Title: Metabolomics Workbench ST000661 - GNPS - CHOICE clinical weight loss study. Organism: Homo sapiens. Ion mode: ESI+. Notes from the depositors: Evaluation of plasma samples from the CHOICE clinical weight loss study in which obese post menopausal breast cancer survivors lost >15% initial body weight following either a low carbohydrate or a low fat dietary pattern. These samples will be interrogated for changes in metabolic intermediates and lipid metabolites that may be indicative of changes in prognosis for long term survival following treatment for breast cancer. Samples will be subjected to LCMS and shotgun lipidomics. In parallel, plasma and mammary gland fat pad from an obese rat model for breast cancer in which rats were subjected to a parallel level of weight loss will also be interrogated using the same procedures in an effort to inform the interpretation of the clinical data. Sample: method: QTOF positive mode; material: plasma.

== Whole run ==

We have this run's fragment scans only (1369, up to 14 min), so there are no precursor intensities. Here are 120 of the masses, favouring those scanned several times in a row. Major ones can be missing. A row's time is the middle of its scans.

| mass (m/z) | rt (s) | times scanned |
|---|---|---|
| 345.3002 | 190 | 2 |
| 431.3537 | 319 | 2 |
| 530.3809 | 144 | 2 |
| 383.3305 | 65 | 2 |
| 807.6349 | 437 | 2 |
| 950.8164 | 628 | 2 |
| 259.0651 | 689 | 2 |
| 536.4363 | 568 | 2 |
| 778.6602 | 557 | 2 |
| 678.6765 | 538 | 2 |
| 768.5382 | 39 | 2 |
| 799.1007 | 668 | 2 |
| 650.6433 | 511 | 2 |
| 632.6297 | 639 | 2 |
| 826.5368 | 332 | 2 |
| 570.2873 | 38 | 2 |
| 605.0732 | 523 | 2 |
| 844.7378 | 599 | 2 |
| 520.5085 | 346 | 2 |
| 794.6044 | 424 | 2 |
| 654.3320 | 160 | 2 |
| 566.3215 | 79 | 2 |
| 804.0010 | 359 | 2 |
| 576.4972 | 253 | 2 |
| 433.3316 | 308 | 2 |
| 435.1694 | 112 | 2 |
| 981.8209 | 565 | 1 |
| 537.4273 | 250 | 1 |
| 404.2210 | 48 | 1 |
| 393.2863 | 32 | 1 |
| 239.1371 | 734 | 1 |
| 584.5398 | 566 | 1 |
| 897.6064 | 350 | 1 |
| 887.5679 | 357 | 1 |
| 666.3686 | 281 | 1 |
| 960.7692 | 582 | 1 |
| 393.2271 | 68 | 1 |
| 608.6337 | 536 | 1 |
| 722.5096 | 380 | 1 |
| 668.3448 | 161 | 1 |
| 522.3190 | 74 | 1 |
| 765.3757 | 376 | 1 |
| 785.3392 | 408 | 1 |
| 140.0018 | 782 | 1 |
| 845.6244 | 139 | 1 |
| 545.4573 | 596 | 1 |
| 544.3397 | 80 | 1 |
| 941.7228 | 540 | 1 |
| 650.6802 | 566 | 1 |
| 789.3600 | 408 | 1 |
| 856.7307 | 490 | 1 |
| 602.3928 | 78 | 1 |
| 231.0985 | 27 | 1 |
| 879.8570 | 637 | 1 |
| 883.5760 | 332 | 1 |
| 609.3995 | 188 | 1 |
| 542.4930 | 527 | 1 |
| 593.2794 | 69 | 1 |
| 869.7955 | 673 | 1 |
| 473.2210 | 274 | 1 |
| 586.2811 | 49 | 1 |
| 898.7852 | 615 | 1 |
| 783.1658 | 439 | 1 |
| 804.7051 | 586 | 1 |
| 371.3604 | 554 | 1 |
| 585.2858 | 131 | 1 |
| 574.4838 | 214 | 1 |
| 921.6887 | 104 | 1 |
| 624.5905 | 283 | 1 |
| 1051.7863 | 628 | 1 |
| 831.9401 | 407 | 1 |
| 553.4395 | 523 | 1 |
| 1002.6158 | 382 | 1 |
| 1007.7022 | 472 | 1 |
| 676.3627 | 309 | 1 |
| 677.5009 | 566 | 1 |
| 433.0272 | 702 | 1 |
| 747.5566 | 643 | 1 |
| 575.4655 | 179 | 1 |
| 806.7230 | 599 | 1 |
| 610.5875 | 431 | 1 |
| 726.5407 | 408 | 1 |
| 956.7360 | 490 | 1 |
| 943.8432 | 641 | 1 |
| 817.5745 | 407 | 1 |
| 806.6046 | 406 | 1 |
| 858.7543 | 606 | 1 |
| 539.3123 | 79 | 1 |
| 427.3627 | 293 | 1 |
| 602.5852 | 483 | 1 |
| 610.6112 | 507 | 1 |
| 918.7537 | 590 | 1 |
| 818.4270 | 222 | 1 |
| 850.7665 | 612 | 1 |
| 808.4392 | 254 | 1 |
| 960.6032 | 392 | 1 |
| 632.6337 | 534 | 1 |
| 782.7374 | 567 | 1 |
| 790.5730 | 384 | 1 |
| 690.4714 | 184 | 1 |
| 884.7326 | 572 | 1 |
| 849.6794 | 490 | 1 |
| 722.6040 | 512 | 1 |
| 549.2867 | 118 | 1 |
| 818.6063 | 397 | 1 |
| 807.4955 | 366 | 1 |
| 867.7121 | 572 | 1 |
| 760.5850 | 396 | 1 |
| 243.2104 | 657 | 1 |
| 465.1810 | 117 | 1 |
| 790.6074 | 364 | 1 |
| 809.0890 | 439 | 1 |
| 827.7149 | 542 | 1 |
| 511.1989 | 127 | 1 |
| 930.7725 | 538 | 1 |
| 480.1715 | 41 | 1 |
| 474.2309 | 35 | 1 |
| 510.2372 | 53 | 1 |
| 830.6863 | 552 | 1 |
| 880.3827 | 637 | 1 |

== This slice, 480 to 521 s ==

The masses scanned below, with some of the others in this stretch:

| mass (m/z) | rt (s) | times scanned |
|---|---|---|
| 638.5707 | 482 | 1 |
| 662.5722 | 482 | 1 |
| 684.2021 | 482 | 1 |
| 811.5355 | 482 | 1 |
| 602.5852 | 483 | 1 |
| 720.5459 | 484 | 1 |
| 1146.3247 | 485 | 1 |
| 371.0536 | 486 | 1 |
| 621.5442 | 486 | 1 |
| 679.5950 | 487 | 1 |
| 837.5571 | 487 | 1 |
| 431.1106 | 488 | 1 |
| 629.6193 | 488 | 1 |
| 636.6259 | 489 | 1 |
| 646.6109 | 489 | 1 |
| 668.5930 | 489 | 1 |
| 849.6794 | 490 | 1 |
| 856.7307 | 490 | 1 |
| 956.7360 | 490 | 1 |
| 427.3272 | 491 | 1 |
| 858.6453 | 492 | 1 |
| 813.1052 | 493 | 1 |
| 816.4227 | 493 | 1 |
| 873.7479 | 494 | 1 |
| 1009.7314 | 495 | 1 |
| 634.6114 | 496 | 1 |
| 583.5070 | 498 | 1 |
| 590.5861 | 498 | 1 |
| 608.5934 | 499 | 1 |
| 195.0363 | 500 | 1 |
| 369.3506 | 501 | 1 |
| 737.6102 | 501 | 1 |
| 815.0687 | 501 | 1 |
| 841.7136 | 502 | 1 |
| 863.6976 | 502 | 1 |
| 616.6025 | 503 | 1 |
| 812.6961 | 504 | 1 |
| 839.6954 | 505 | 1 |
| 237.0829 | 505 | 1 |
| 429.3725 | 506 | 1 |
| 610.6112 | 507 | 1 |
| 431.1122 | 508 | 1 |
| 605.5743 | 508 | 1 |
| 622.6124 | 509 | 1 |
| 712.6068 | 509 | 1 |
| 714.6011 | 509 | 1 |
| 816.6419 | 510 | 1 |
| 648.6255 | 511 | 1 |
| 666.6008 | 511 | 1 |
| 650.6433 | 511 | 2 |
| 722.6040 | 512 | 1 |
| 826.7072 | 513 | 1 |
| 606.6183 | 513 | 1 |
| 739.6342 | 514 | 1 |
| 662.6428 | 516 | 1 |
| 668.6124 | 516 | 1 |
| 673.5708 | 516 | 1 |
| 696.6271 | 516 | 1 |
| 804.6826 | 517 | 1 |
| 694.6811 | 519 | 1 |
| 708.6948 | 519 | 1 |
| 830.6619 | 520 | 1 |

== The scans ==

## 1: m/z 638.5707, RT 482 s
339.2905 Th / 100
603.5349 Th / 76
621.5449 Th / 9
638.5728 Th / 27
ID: DG 18:1_18:1, C39H72O5, [M+NH4]+; diacylglycerol by its class-specific fragments. Chain lengths come from the fragments; sn-positions and double-bond positions are open.
Peaks: 339.2905 C21H39O3+ | 603.5349 C39H71O4+ loss of H2O + NH3 | 621.5449 C39H73O5+ loss of NH3 | 638.5728 C39H76NO5+ precursor

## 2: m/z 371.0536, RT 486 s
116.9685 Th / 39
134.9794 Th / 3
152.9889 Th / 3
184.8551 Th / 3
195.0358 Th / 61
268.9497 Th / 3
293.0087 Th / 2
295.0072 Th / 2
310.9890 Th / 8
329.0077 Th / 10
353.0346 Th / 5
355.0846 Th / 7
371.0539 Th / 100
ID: Likely metal adduct ion.

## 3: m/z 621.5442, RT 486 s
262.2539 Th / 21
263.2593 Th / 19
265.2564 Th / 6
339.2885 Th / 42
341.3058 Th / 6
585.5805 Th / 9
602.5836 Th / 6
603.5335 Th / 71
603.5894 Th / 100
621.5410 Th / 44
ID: Elutes with scan 1, and the two masses fit one molecule, C39H72O5, as [M+NH4]+ there and [M+H]+ here. So this ion is probably C39H73O5+.

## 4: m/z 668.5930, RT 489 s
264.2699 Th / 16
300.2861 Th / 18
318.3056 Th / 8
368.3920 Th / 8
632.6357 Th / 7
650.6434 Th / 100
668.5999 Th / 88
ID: The ion is C42H79NNaO3+. Another ion of the same compound would help confirm this.

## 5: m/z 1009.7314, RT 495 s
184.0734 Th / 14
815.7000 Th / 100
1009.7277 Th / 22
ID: Best ion formula, uncertain: C60H102N2O8P+. A better scan would help confirm this.

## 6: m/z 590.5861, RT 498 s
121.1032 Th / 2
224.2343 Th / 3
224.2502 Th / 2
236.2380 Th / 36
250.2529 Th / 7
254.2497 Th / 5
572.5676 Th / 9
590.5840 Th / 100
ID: [M+H-H2O]+ of Cer 39:1;O2, C39H77NO3.
Peaks: 236.2380 C16H30N+ | 250.2529 C17H32N+ | 590.5840 C39H76NO2+ precursor

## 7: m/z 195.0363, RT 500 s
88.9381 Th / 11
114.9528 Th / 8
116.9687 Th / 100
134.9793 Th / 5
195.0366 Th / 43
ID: Likely inorganic or metal-containing ion.

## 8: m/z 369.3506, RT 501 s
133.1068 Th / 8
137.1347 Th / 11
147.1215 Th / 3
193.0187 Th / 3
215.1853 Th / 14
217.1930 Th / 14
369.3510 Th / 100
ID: Best ion formula, uncertain: C27H45+. A better scan would help confirm this.

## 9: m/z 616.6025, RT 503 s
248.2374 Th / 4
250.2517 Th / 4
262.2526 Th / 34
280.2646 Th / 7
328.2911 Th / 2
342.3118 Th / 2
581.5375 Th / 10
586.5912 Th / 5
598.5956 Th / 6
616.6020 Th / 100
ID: Likely the lipid Cer 41:2;O2 (C41H79NO3, [M+H-H2O]+).
Peaks: 248.2374 C17H30N+ | 250.2517 C17H32N+ | 262.2526 C18H32N+ | 280.2646 C18H34NO+ | 586.5912 C40H76NO+ loss of CH2O | 598.5956 C41H76NO+ loss of H2O | 616.6020 C41H78NO2+ precursor

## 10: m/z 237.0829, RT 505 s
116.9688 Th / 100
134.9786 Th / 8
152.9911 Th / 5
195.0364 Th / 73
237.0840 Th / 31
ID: Likely inorganic or metal-containing ion.

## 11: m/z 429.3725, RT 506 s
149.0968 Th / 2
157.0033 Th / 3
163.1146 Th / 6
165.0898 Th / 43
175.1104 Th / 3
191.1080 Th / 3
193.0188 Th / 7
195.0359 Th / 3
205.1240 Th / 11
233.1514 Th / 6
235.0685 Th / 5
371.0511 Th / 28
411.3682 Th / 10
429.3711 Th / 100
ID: The ion is C29H49O2+. A better scan would help confirm this.

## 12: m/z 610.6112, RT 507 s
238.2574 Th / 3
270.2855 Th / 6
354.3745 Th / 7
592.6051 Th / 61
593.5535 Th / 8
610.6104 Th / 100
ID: Tentatively the lipid Cer 39:0;O2 (C39H79NO3, [M+H]+). A better scan would help confirm this.
Peaks: 354.3745 C23H48NO+ | 592.6051 C39H78NO2+ loss of H2O | 610.6104 C39H80NO3+ precursor

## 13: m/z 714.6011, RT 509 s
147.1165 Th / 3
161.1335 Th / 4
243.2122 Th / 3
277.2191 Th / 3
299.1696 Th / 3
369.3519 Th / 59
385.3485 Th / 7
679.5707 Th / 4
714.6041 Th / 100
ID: Low-mass fragments fit 161.1335 C12H17+, 147.1165 C11H15+.

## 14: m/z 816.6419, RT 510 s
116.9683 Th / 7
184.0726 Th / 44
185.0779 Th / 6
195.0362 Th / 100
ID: C46H91NO8P+; most likely C46H90NO8P as [M+H]+. No structure assigned. A better scan would help confirm this.
Peaks: 184.0726 C5H15NO4P+

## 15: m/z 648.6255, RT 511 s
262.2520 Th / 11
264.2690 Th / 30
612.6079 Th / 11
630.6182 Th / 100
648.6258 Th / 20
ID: Tentatively the lipid Cer 42:2;O2 (C42H81NO3, [M+H]+).
Peaks: 262.2520 C18H32N+ | 264.2690 C18H34N+ | 612.6079 C42H78NO+ loss of 2 H2O | 630.6182 C42H80NO2+ loss of H2O | 648.6258 C42H82NO3+ precursor

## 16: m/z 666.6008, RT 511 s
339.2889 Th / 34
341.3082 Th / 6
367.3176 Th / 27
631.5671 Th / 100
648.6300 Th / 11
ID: C41H80NO5+; most likely C41H76O5 as [M+NH4]+. No structure assigned.
Peaks: 339.2889 C21H39O3+ | 631.5671 C41H75O4+ loss of H2O + NH3

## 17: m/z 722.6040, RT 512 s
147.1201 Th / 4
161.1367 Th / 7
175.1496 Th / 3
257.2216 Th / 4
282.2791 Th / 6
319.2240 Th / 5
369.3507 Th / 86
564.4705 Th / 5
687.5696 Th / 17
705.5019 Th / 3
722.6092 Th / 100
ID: Best ion formula, uncertain: C47H80NO4+. A better scan would help confirm this.
Peaks: 282.2791 C18H36NO+ | 369.3507 C27H45+ | 687.5696 C47H75O3+ loss of H2O + NH3 | 722.6092 C47H80NO4+ precursor

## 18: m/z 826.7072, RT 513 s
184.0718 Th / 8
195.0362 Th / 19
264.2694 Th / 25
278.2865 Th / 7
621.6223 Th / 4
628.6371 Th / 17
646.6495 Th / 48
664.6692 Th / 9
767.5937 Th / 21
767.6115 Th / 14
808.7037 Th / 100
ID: C49H96NO8+; most likely C49H95NO8 as [M+H]+. No structure assigned.
Peaks: 264.2694 C18H34N+ | 621.6223 C41H81O3+ | 628.6371 C43H82NO+ | 646.6495 C43H84NO2+ | 808.7037 C49H94NO7+ loss of H2O

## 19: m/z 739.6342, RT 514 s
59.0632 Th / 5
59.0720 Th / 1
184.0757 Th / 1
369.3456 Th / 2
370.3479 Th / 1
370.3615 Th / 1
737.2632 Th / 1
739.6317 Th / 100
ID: Best ion formula, uncertain: C47H83N2O4+. Another ion of the same compound would help confirm this.

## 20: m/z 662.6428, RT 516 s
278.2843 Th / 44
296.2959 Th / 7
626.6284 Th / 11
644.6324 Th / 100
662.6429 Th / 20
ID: Tentatively the lipid Cer 43:2;O2 (C43H83NO3, [M+H]+).
Peaks: 278.2843 C19H36N+ | 296.2959 C19H38NO+ | 644.6324 C43H82NO2+ loss of H2O | 662.6429 C43H84NO3+ precursor

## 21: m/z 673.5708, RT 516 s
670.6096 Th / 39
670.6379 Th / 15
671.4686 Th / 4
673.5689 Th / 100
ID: Best ion formula, uncertain: C41H78NaO5+. Another ion of the same compound would help confirm this.

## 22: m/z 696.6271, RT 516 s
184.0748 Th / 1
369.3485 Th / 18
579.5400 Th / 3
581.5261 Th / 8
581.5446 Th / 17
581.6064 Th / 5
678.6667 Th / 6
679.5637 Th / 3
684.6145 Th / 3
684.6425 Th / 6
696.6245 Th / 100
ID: Likely inorganic or metal-containing ion.

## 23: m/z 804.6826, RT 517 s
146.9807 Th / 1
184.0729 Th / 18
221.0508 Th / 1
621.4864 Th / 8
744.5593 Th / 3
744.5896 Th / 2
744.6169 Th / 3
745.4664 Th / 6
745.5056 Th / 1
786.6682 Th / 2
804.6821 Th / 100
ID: Tentatively the lipid LPC 38:0 (C46H94NO7P, [M+H]+). A better scan would help confirm this.
Peaks: 184.0729 C5H15NO4P+ | 621.4864 C34H70O7P+ | 804.6821 C46H95NO7P+ precursor

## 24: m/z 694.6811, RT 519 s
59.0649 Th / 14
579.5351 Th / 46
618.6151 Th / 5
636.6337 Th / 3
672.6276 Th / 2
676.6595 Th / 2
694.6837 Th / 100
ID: Likely inorganic or metal-containing ion.

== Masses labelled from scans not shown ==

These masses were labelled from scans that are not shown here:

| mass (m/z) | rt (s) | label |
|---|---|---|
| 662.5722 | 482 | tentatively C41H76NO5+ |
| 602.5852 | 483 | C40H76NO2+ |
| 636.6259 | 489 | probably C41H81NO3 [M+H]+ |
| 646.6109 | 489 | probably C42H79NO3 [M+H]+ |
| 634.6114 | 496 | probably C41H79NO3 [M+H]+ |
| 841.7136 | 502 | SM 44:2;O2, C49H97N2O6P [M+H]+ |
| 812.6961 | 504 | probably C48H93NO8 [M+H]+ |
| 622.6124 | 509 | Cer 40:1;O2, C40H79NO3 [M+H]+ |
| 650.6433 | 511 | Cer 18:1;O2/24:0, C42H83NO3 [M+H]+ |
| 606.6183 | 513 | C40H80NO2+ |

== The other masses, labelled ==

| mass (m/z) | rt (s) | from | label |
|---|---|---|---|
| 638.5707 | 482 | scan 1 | DG 18:1_18:1, C39H72O5 [M+NH4]+ |
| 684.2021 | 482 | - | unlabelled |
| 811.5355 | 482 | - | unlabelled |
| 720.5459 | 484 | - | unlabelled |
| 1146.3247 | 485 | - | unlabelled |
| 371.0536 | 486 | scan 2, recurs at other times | probably a metal adduct ion (perhaps background, or a peak's tail) |
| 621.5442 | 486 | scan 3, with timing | probably [M+H]+ of the molecule that gives 638.5707 (DG 18:1_18:1) |
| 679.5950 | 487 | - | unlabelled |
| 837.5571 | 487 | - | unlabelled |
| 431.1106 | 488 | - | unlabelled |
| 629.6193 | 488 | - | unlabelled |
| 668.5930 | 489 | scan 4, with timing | probably [M+Na]+ of the molecule that gives 646.6109 (C42H79NO3) |
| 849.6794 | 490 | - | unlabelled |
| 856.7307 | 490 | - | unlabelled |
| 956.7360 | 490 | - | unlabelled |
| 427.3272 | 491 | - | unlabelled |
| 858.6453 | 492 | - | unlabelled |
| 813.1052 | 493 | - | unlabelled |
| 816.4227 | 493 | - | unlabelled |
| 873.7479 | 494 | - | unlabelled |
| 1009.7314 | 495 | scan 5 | tentatively C60H102N2O8P+ |
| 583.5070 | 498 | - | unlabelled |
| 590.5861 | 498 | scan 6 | Cer 39:1;O2, C39H77NO3 [M+H-H2O]+ |
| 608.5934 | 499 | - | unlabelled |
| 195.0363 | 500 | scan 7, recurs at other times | probably an inorganic or metal-containing ion (perhaps background, or a peak's tail) |
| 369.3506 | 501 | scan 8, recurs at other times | tentatively C27H45+ (perhaps background, or a peak's tail) |
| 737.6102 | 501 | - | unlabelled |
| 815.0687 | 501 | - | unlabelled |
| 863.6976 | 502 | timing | probably [M+Na]+ of the molecule that gives 841.7136 (SM 44:2;O2) |
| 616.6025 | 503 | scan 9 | likely Cer 41:2;O2, C41H79NO3 [M+H-H2O]+ |
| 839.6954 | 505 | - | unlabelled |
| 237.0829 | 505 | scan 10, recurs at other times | probably an inorganic or metal-containing ion (perhaps background, or a peak's tail) |
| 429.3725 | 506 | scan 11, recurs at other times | probably C29H49O2+ (perhaps background, or a peak's tail) |
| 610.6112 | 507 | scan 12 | tentatively Cer 39:0;O2, C39H79NO3 [M+H]+ |
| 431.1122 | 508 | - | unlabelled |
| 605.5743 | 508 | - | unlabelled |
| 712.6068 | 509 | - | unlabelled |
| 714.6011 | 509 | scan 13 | unlabelled |
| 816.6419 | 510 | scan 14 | probably C46H90NO8P [M+H]+ |
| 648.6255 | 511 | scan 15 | tentatively Cer 42:2;O2, C42H81NO3 [M+H]+ |
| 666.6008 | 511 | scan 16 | probably C41H76O5 [M+NH4]+ |
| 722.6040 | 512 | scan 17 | tentatively C47H80NO4+ |
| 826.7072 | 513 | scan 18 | probably C49H95NO8 [M+H]+ |
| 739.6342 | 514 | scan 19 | tentatively C47H83N2O4+ |
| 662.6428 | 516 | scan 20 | tentatively Cer 43:2;O2, C43H83NO3 [M+H]+ |
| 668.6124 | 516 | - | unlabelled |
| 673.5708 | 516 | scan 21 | tentatively C41H78NaO5+ |
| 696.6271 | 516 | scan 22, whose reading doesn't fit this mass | unlabelled |
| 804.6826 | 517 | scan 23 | tentatively LPC 38:0, C46H94NO7P [M+H]+ |
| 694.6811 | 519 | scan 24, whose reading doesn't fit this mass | unlabelled |
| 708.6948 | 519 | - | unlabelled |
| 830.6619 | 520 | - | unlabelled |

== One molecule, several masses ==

- At 482 s, 2 masses probably come from one molecule, DG 18:1_18:1 (C39H72O5): 638.5707 [M+NH4]+ and 621.5442 [M+H]+.
- At 489 s, 2 masses probably come from one molecule, C42H79NO3: 646.6109 [M+H]+ and 668.5930 [M+Na]+.
- At 502 s, 2 masses probably come from one molecule, SM 44:2;O2 (C49H97N2O6P): 841.7136 [M+H]+ and 863.6976 [M+Na]+.